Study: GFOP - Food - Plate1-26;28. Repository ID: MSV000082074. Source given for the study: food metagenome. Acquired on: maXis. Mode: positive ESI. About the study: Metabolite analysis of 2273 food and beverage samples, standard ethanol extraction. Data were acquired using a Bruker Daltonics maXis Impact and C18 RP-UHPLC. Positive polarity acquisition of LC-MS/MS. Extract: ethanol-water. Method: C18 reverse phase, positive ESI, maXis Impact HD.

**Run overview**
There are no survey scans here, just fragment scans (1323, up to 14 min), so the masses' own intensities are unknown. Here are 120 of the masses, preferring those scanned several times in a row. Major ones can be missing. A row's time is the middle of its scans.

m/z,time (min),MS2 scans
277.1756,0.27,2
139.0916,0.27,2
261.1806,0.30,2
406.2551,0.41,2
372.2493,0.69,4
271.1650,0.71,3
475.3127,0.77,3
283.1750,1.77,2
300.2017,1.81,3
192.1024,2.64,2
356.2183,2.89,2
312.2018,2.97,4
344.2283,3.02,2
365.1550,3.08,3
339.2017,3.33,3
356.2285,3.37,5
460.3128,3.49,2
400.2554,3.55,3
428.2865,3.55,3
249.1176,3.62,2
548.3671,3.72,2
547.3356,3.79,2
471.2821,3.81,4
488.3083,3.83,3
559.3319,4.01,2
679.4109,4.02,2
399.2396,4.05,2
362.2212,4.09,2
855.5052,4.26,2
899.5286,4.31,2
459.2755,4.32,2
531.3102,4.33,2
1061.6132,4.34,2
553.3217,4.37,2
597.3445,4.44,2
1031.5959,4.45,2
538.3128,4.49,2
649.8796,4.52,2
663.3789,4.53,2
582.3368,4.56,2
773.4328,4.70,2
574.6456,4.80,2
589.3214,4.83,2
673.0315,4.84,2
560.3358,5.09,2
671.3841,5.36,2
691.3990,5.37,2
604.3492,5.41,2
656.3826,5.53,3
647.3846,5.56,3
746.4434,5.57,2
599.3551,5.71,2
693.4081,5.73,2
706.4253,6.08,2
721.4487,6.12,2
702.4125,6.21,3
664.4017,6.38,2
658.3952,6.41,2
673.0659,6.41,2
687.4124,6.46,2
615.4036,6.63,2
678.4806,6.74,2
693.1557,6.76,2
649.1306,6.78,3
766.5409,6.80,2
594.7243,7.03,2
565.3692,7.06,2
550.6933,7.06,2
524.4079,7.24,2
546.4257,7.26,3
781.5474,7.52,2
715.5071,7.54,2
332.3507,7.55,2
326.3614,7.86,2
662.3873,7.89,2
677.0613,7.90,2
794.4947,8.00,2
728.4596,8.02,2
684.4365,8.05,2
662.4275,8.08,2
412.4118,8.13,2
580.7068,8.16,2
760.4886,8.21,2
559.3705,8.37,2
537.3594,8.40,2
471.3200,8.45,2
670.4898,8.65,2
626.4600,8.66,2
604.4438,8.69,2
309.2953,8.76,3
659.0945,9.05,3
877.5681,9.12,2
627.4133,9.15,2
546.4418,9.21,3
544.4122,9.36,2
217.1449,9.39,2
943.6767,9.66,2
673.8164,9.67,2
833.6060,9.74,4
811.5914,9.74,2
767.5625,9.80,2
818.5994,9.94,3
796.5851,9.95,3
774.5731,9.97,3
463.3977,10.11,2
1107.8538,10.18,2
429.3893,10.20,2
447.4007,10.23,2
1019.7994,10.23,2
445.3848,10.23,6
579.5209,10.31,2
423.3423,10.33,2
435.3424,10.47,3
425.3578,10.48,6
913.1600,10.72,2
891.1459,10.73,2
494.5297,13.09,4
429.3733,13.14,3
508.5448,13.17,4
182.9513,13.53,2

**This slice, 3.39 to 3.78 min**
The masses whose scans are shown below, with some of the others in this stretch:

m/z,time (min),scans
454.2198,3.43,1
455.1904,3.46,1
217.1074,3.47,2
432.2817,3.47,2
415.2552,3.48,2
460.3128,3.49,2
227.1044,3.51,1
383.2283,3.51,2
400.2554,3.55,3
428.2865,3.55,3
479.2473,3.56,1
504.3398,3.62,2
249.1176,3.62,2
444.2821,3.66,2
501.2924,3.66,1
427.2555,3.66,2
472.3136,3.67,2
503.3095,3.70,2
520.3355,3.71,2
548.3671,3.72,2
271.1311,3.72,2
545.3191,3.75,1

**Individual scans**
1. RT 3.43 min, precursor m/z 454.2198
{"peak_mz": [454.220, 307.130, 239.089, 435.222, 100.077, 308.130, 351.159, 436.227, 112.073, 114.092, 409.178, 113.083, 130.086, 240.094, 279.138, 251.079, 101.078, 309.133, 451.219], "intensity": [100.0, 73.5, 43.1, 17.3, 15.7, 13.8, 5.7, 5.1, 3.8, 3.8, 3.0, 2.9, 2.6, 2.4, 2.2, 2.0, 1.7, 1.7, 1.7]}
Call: Small ions: 114.092 C6H12NO+, 100.077 C5H10NO+.

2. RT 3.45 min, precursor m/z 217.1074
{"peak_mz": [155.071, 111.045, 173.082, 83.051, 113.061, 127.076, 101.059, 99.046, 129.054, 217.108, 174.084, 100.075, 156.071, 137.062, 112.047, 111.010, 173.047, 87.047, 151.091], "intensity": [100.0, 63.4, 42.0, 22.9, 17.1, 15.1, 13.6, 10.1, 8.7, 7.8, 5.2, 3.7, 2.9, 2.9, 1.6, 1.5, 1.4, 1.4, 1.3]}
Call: [M+H]+ of C10H16O5; best candidate, uncertain: Lactone G (AA-DEG), O=C1CCCCC(=O)OCCOCCO1.
Structure candidates for C10H16O5 [M+H]+, most likely first: Lactone G (AA-DEG), O=C1CCCCC(=O)OCCOCCO1, p=61%; something else, p=39%
Annotated peaks: 101.059 C5H9O2+; 111.045 C6H7O2+; 113.061 C6H9O2+; 127.076 C7H11O2+ (C3H6O3 lost); 129.054 C6H9O3+ (C4H8O2 lost); 155.071 C8H11O3+ (C2H6O2 lost); 173.082 C8H13O4+ (C2H4O lost); 217.108 C10H17O5+ precursor

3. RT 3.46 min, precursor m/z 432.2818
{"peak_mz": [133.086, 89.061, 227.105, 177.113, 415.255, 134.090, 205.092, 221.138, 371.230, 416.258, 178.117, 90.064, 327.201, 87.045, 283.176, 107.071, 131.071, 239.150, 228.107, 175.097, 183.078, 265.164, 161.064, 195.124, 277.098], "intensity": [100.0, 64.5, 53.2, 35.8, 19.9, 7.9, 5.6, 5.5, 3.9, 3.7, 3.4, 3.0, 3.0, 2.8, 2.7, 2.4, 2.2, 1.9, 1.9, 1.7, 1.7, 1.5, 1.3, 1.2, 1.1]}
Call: [M+NH4]+ of C18H38O10, probably Nonaethylene glycol, OCCOCCOCCOCCOCCOCCOCCOCCOCCO.
Structure candidates for C18H38O10 [M+NH4]+, most likely first: Nonaethylene glycol, OCCOCCOCCOCCOCCOCCOCCOCCOCCO, p=85%; something else, p=15%
Annotated peaks: 89.061 C4H9O2+ from *CCOCCO; 221.138 C10H21O5+ from *CCOCCOCCOCCOCCO; 415.255 C18H39O10+ (NH3 lost)

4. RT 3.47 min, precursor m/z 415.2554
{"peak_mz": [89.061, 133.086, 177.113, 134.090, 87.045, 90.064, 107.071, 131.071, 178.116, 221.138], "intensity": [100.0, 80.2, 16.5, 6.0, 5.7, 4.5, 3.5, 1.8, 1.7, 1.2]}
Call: Comes out with scan 3, and the two masses fit one molecule, C18H38O10, as [M+NH4]+ there and [M+H]+ here. [M+H]+ of C18H38O10. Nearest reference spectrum Nonaethylene glycol, OCCOCCOCCOCCOCCOCCOCCOCCOCCO; the fit is partial, so an isomer is as likely. Class: Organic oxygen compounds / Organooxygen compounds.
Annotated peaks: 87.045 C4H7O2+; 89.061 C4H9O2+; 107.071 C4H11O3+; 131.071 C6H11O3+; 221.138 C10H21O5+

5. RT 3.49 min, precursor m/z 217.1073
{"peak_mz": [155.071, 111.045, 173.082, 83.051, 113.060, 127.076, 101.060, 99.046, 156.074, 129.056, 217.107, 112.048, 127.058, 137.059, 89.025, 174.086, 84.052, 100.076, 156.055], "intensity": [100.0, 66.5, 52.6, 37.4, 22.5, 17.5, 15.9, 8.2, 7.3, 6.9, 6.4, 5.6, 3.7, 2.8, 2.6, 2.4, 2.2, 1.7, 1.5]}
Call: [M+H]+ of C10H16O5; best candidate, uncertain: Lactone G (AA-DEG), O=C1CCCCC(=O)OCCOCCO1.
Structure candidates for C10H16O5 [M+H]+, most likely first: Lactone G (AA-DEG), O=C1CCCCC(=O)OCCOCCO1, p=61%; something else, p=39%
Annotated peaks: 101.060 C5H9O2+; 111.045 C6H7O2+; 113.060 C6H9O2+; 127.076 C7H11O2+ (C3H6O3 lost); 155.071 C8H11O3+ (C2H6O2 lost); 173.082 C8H13O4+ (C2H4O lost); 217.107 C10H17O5+ precursor

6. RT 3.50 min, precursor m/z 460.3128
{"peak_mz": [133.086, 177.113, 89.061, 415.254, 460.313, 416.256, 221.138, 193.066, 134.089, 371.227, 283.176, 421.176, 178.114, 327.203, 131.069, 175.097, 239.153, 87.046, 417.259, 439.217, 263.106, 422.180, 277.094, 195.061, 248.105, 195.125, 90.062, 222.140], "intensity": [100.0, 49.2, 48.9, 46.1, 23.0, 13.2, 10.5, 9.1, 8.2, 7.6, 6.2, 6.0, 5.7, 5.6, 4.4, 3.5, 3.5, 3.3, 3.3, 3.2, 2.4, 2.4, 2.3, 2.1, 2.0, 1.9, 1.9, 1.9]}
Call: [M+NH4]+ of C20H42O10; best candidate, uncertain: PEG-10EO, CCOCCOCCOCCOCCOCCOCCOCCOCCOCCO.
Structure candidates for C20H42O10 [M+NH4]+, most likely first: PEG-10EO, CCOCCOCCOCCOCCOCCOCCOCCOCCOCCO, p=53%; something else, p=47%
Annotated peaks: 89.061 C4H9O2+; 221.138 C10H21O5+; 283.176 C12H27O7+; 327.203 C14H31O8+; 371.227 C16H35O9+ (C4H11NO lost); 415.254 C18H39O10+ (C2H7N lost); 460.313 C20H46NO10+ precursor

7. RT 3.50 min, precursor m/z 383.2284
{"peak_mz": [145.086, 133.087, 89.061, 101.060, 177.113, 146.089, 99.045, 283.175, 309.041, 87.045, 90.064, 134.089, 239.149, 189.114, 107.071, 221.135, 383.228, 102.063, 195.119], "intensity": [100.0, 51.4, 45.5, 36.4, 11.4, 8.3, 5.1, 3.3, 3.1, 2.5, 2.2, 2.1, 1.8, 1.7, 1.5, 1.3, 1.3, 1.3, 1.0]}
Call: Ion C17H35O9+, likely [M+H]+ of C17H34O9; structure open.
Structure candidates for C17H34O9 [M+H]+, most likely first: CCOC(=O)CCOCCOCCOCCOCCOCCOCCO, p=20%; something else, p=80%
Annotated peaks: 89.061 C4H9O2+; 99.045 C5H7O2+; 101.060 C5H9O2+; 145.086 C7H13O3+; 383.228 C17H35O9+ precursor

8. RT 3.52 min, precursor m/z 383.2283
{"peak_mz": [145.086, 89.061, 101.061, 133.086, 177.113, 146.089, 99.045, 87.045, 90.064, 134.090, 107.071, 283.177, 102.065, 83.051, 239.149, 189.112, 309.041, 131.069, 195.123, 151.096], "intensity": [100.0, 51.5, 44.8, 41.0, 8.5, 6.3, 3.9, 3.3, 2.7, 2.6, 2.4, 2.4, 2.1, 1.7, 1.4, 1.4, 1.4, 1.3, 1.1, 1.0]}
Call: Ion C17H35O9+, likely [M+H]+ of C17H34O9; structure open.
Structure candidates for C17H34O9 [M+H]+, most likely first: CCOC(=O)CCOCCOCCOCCOCCOCCOCCO, p=20%; something else, p=80%
Annotated peaks: 89.061 C4H9O2+; 101.061 C5H9O2+; 145.086 C7H13O3+

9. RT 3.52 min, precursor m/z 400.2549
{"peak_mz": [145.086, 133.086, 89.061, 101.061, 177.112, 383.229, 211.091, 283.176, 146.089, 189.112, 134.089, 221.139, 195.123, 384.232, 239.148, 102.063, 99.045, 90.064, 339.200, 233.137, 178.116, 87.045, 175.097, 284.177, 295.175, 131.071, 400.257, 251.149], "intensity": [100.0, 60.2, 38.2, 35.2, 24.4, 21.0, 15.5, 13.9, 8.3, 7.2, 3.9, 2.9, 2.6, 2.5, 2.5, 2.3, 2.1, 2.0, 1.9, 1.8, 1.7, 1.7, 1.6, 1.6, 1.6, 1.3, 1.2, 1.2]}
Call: Comes out with scan 7, and together they fit one molecule, C17H34O9, as [M+H]+ there and [M+NH4]+ here. The ion is then C17H38NO9+.
Structure candidates for C17H34O9 [M+NH4]+, most likely first: CCOC(=O)CCOCCOCCOCCOCCOCCOCCO, p=24%; OCCOCCOCCOCCOCCOCCOCC1COCCO1 (in silico), p=5%; something else, p=71%
Annotated peaks: 89.061 C4H9O2+; 101.061 C5H9O2+; 145.086 C7H13O3+; 189.112 C9H17O4+; 283.176 C12H27O7+; 383.229 C17H35O9+ (NH3 lost); 400.257 C17H38NO9+ precursor

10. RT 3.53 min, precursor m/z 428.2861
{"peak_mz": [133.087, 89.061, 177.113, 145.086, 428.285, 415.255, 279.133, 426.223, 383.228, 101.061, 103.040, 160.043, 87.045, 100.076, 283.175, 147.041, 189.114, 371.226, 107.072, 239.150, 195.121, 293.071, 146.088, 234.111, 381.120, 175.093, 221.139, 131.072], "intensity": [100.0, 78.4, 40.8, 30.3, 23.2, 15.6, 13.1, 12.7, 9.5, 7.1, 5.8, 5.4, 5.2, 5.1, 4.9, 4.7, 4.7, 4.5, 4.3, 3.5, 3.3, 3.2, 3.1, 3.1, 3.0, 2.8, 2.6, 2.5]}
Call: Ion C19H42NO9+, likely [M+NH4]+ of C19H38O9; structure open.
Structure candidates for C19H38O9 [M+NH4]+, most likely first: C=CCOCCOCCOCCOCCOCCOCCOCCOCCO, p=32%; CC(C)(C)OC(=O)CCOCCOCCOCCOCCOCCOCCO, p=14%; C=C(C)OCCOCCOCCOCCOCCOCCOCCOCCO, p=8%; OCCOCCOCCOCCOCCOCCOCCOC1CCCCO1, p=4%; COC(=O)CCOCCOCCOCCOCCOCCOCCOC(C)C, p=3%; something else, p=39%
Annotated peaks: 87.045 C4H7O2+; 89.061 C4H9O2+; 101.061 C5H9O2+; 103.040 C4H7O3+; 145.086 C7H13O3+; 283.175 C12H27O7+; 383.228 C17H35O9+ (C2H7N lost); 428.285 C19H42NO9+ precursor

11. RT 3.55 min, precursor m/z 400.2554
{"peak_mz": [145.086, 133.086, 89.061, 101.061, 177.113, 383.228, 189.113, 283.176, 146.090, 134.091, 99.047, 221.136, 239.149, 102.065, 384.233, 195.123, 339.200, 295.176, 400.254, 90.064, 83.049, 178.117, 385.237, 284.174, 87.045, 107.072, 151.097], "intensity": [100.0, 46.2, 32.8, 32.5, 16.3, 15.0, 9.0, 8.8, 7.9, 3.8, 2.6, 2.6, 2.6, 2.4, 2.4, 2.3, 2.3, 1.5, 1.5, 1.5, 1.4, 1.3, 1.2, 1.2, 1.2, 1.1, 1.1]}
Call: Appears at about the same time as scan 7, and the two masses fit one molecule, C17H34O9, as [M+H]+ there and [M+NH4]+ here. The ion is then C17H38NO9+.
Structure candidates for C17H34O9 [M+NH4]+, most likely first: CCOC(=O)CCOCCOCCOCCOCCOCCOCCO, p=24%; OCCOCCOCCOCCOCCOCCOCC1COCCO1 (in silico), p=5%; something else, p=71%
Annotated peaks: 89.061 C4H9O2+; 101.061 C5H9O2+; 145.086 C7H13O3+; 189.113 C9H17O4+; 283.176 C12H27O7+; 383.228 C17H35O9+ (NH3 lost); 400.254 C17H38NO9+ precursor

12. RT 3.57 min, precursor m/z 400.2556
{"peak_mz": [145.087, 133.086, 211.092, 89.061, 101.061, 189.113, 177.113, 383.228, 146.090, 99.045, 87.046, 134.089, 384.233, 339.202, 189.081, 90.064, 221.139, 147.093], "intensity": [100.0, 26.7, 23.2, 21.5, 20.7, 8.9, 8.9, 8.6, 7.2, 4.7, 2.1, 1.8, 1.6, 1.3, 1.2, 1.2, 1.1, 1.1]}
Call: Comes out with scan 7, and the two masses fit one molecule, C17H34O9, as [M+H]+ there and [M+NH4]+ here. The ion is then C17H38NO9+.
Structure candidates for C17H34O9 [M+NH4]+, most likely first: CCOC(=O)CCOCCOCCOCCOCCOCCOCCO, p=24%; OCCOCCOCCOCCOCCOCCOCC1COCCO1 (in silico), p=5%; something else, p=71%
Annotated peaks: 89.061 C4H9O2+; 99.045 C5H7O2+; 101.061 C5H9O2+; 145.087 C7H13O3+; 189.113 C9H17O4+; 383.228 C17H35O9+ (NH3 lost)

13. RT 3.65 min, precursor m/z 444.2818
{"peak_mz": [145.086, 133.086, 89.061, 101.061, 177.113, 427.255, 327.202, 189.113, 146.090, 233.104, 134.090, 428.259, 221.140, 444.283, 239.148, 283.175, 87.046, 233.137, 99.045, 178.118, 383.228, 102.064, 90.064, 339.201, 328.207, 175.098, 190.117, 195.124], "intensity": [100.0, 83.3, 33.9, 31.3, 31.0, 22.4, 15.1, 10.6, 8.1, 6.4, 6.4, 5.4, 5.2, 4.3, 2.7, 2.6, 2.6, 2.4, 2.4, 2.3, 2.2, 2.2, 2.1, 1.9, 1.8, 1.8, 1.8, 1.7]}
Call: Ion C19H42NO10+, likely [M+NH4]+ of C19H38O10; structure open.
Structure candidates for C19H38O10 [M+NH4]+, most likely first: CCOC(=O)CCOCCOCCOCCOCCOCCOCCOCCO, p=23%; OCCOCCOCCOCCOCCOCCOCCOCC1COCCO1 (in silico), p=6%; something else, p=71%
Annotated peaks: 89.061 C4H9O2+; 101.061 C5H9O2+; 145.086 C7H13O3+; 189.113 C9H17O4+; 221.140 C10H21O5+; 233.104 C10H17O6+; 327.202 C14H31O8+; 427.255 C19H39O10+ (NH3 lost); 444.283 C19H42NO10+ precursor

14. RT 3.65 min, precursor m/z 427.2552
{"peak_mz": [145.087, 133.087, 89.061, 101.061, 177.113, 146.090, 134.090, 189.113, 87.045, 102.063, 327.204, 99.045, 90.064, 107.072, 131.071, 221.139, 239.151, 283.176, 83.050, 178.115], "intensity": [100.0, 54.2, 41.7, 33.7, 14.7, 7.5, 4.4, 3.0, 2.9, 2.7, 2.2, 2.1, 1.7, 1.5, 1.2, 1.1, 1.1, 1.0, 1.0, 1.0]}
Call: Elutes with scan 13, and together they fit one molecule, C19H38O10, as [M+NH4]+ there and [M+H]+ here. So this ion is probably C19H39O10+.
Structure candidates for C19H38O10 [M+H]+, most likely first: CCOC(=O)CCOCCOCCOCCOCCOCCOCCOCCO, p=49%; something else, p=51%
Annotated peaks: 101.061 C5H9O2+; 145.087 C7H13O3+

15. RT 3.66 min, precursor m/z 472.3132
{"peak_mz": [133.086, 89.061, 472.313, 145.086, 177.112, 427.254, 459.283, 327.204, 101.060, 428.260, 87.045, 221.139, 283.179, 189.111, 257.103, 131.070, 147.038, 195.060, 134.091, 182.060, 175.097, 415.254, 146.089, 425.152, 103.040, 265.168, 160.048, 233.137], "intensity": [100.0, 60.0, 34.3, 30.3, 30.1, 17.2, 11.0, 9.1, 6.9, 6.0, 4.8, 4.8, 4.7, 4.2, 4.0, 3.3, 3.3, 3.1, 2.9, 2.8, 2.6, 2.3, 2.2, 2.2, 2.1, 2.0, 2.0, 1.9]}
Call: Ion C21H46NO10+, likely [M+NH4]+ of C21H42O10; structure open.
Structure candidates for C21H42O10 [M+NH4]+, most likely first: C=C(C)OCCOCCOCCOCCOCCOCCOCCOCCOCCO (in silico), p=8%; CC1(C)OCCOCCOCCOCCOCCOCCOCCOCCOCCO1 (in silico), p=4%; something else, p=88%
Annotated peaks: 87.045 C4H7O2+; 89.061 C4H9O2+; 101.060 C5H9O2+; 145.086 C7H13O3+; 221.139 C10H21O5+; 327.204 C14H31O8+; 427.254 C19H39O10+ (C2H7N lost); 472.313 C21H46NO10+ precursor

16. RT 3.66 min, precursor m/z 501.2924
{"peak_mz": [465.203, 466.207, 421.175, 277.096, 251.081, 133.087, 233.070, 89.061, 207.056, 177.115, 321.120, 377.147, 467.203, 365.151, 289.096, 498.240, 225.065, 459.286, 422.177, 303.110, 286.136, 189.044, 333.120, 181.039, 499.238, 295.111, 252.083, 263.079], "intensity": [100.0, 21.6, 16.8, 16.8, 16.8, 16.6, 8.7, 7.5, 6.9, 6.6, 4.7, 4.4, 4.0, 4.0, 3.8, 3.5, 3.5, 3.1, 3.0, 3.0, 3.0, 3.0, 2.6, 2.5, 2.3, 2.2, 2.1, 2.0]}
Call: Small ions: 89.061 C4H9O2+.

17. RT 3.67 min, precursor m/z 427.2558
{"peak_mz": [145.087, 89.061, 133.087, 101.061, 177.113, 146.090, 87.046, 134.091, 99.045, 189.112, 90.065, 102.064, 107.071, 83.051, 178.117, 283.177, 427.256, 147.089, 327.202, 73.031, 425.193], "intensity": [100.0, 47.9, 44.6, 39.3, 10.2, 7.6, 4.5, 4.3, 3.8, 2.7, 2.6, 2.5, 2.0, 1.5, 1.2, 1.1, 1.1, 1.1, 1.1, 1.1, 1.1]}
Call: Appears at about the same time as scan 13, and together they fit one molecule, C19H38O10, as [M+NH4]+ there and [M+H]+ here. The ion is then C19H39O10+.
Structure candidates for C19H38O10 [M+H]+, most likely first: CCOC(=O)CCOCCOCCOCCOCCOCCOCCOCCO, p=49%; something else, p=51%
Annotated peaks: 101.061 C5H9O2+; 145.087 C7H13O3+; 427.256 C19H39O10+ precursor

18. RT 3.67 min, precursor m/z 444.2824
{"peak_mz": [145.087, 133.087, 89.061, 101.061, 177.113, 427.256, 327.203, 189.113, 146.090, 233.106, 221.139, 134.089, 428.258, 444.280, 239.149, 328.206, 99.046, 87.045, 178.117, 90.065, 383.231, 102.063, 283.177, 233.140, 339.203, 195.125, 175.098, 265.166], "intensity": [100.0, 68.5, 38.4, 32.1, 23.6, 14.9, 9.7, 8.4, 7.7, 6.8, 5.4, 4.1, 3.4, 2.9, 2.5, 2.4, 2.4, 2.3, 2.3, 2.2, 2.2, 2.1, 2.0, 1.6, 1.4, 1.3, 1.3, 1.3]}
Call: Ion C19H42NO10+, likely [M+NH4]+ of C19H38O10; structure open.
Structure candidates for C19H38O10 [M+NH4]+, most likely first: CCOC(=O)CCOCCOCCOCCOCCOCCOCCOCCO, p=23%; OCCOCCOCCOCCOCCOCCOCCOCC1COCCO1 (in silico), p=6%; something else, p=71%
Annotated peaks: 145.087 C7H13O3+; 189.113 C9H17O4+; 221.139 C10H21O5+; 327.203 C14H31O8+; 427.256 C19H39O10+ (NH3 lost); 444.280 C19H42NO10+ precursor

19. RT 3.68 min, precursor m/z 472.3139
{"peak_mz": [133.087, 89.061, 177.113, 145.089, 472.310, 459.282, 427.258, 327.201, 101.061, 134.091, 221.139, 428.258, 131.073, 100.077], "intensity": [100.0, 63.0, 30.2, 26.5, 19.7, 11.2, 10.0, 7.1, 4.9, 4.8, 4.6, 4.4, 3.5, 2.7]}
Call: Composition C21H46NO10+; not identified further.
Annotated peaks: 101.061 C5H9O2+; 221.139 C10H21O5+; 327.201 C14H31O8+; 427.258 C19H39O10+ (C2H7N lost); 472.310 C21H46NO10+ precursor

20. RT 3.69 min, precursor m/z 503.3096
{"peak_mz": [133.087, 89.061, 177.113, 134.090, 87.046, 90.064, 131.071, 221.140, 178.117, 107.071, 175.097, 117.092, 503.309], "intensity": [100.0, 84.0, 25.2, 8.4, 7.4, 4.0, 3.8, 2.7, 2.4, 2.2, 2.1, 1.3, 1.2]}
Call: C22H46O12, seen as [M+H]+. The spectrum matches undecaethylene glycol, OCCOCCOCCOCCOCCOCCOCCOCCOCCOCCOCCO (MSI level 2). No standard was run, so an isomer is possible.
Annotated peaks: 107.071 C4H11O3+ from *OCCOCCO; 117.092 C6H13O2+; 131.071 C6H11O3+; 175.097 C8H15O4+; 221.140 C10H21O5+ from *CCOCCOCCOCCOCCO; 503.309 C22H47O12+ precursor

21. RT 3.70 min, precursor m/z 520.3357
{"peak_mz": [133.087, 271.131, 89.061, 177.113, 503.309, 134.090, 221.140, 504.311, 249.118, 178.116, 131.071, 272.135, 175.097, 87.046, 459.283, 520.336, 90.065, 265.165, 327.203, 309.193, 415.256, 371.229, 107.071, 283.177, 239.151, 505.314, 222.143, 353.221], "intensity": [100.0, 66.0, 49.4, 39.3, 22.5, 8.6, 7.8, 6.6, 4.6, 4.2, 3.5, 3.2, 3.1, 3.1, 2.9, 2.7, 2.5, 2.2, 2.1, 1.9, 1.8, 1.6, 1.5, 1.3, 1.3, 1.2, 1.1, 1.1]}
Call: Elutes with scan 20, and the two masses fit one molecule, C22H46O12, as [M+H]+ there and [M+NH4]+ here. C22H46O12, seen as [M+NH4]+; assigned to undecaethylene glycol, OCCOCCOCCOCCOCCOCCOCCOCCOCCOCCOCCO. Class: Organooxygen compounds.
Structure candidates for C22H46O12 [M+NH4]+, most likely first: undecaethylene glycol, OCCOCCOCCOCCOCCOCCOCCOCCOCCOCCOCCO, p=91%; something else, p=9%
Annotated peaks: 221.140 C10H21O5+ from *CCOCCOCCOCCOCCO; 503.309 C22H47O12+ (NH3 lost); 520.336 C22H50NO12+ precursor

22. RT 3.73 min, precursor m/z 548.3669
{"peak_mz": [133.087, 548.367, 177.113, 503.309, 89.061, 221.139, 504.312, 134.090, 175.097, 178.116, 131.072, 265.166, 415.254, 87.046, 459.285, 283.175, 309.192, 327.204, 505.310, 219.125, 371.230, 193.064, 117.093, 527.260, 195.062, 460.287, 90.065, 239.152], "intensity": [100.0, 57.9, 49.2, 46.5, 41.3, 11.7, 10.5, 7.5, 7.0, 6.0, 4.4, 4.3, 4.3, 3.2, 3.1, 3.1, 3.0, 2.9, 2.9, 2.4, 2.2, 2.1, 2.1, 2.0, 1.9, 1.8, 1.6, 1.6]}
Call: Ion C24H54NO12+, likely [M+NH4]+ of C24H50O12; structure open. Class: Organooxygen compounds.
Structure candidates for C24H50O12 [M+NH4]+, most likely first: CCOCCOCCOCCOCCOCCOCCOCCOCCOCCOCCOCCO (in silico), p=13%; something else, p=87%
Annotated peaks: 131.072 C6H11O3+; 175.097 C8H15O4+; 221.139 C10H21O5+; 265.166 C12H25O6+; 415.254 C18H39O10+; 503.309 C22H47O12+ (C2H7N lost); 548.367 C24H54NO12+ precursor

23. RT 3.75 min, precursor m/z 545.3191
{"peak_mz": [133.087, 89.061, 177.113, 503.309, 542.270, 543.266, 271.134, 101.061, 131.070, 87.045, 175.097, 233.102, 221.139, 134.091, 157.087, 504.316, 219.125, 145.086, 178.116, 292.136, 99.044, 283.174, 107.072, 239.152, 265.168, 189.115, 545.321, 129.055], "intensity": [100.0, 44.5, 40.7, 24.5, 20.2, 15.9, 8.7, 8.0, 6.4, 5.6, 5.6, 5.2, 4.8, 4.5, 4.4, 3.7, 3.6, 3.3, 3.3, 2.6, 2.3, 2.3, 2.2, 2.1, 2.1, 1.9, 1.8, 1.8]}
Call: Best ion formula, uncertain: C24H49O13+.
Structure candidates for C24H48O13 [M+H]+, most likely first: O=CCOCCOCCOCCOCCOCCOCCOCCOCCOCCOCCOCCO, p=14%; something else, p=86%
Annotated peaks: 101.061 C5H9O2+; 131.070 C6H11O3+; 157.087 C8H13O3+; 175.097 C8H15O4+; 221.139 C10H21O5+; 233.102 C10H17O6+; 271.134 C17H19O3+; 503.309 C22H47O12+ (C2H2O lost); 545.321 C24H49O13+ precursor

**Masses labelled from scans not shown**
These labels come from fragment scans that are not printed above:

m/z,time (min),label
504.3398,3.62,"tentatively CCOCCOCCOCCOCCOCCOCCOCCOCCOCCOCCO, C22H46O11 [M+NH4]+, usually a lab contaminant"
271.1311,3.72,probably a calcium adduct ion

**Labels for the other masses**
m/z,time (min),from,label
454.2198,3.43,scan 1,unlabelled
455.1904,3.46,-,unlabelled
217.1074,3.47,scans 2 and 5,"tentatively Lactone G (AA-DEG), C10H16O5 [M+H]+, usually a lab contaminant"
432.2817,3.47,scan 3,"likely Nonaethylene glycol, C18H38O10 [M+NH4]+, usually a lab contaminant"
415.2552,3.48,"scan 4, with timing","probably [M+H]+ of the molecule that gives 432.2817 (likely Nonaethylene glycol), usually a lab contaminant"
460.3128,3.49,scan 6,"tentatively PEG-10EO, C20H42O10 [M+NH4]+, usually a lab contaminant"
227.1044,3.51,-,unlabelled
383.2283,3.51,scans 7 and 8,"probably C17H34O9 [M+H]+, in a PEG-type series, so probably a contaminant"
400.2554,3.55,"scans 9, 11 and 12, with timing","probably [M+NH4]+ of the molecule that gives 383.2283 (C17H34O9), in a PEG-type series, so probably a contaminant"
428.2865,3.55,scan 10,probably C19H38O9 [M+NH4]+
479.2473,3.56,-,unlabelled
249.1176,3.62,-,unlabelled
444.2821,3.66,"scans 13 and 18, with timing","probably [M+NH4]+ of the molecule that gives 427.2555 (C19H38O10), in a PEG-type series, so probably a contaminant"
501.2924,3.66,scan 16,unlabelled
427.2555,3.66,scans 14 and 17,"probably C19H38O10 [M+H]+, in a PEG-type series, so probably a contaminant"
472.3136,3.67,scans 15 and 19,probably C21H42O10 [M+NH4]+
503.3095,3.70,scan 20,"putatively undecaethylene glycol, C22H46O12 [M+H]+, usually a lab contaminant"
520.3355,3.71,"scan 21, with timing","probably [M+NH4]+ of the molecule that gives 503.3095 (putatively undecaethylene glycol), usually a lab contaminant"
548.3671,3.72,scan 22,"probably C24H50O12 [M+NH4]+, in a PEG-type series, so probably a contaminant"
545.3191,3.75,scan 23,tentatively C24H49O13+

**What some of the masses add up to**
- At 3.47 min, 2 masses probably come from one molecule, likely Nonaethylene glycol (C18H38O10), usually a lab contaminant: 432.2817 [M+NH4]+ and 415.2552 [M+H]+.
- At 3.51 min, 2 masses probably come from one molecule, C17H34O9, in a PEG-type series, so probably a contaminant: 383.2283 [M+H]+ and 400.2554 [M+NH4]+.
- At 3.66 min, 2 masses probably come from one molecule, C19H38O10, in a PEG-type series, so probably a contaminant: 427.2555 [M+H]+ and 444.2821 [M+NH4]+.
- At 3.70 min, 2 masses probably come from one molecule, putatively undecaethylene glycol (C22H46O12), usually a lab contaminant: 503.3095 [M+H]+ and 520.3355 [M+NH4]+.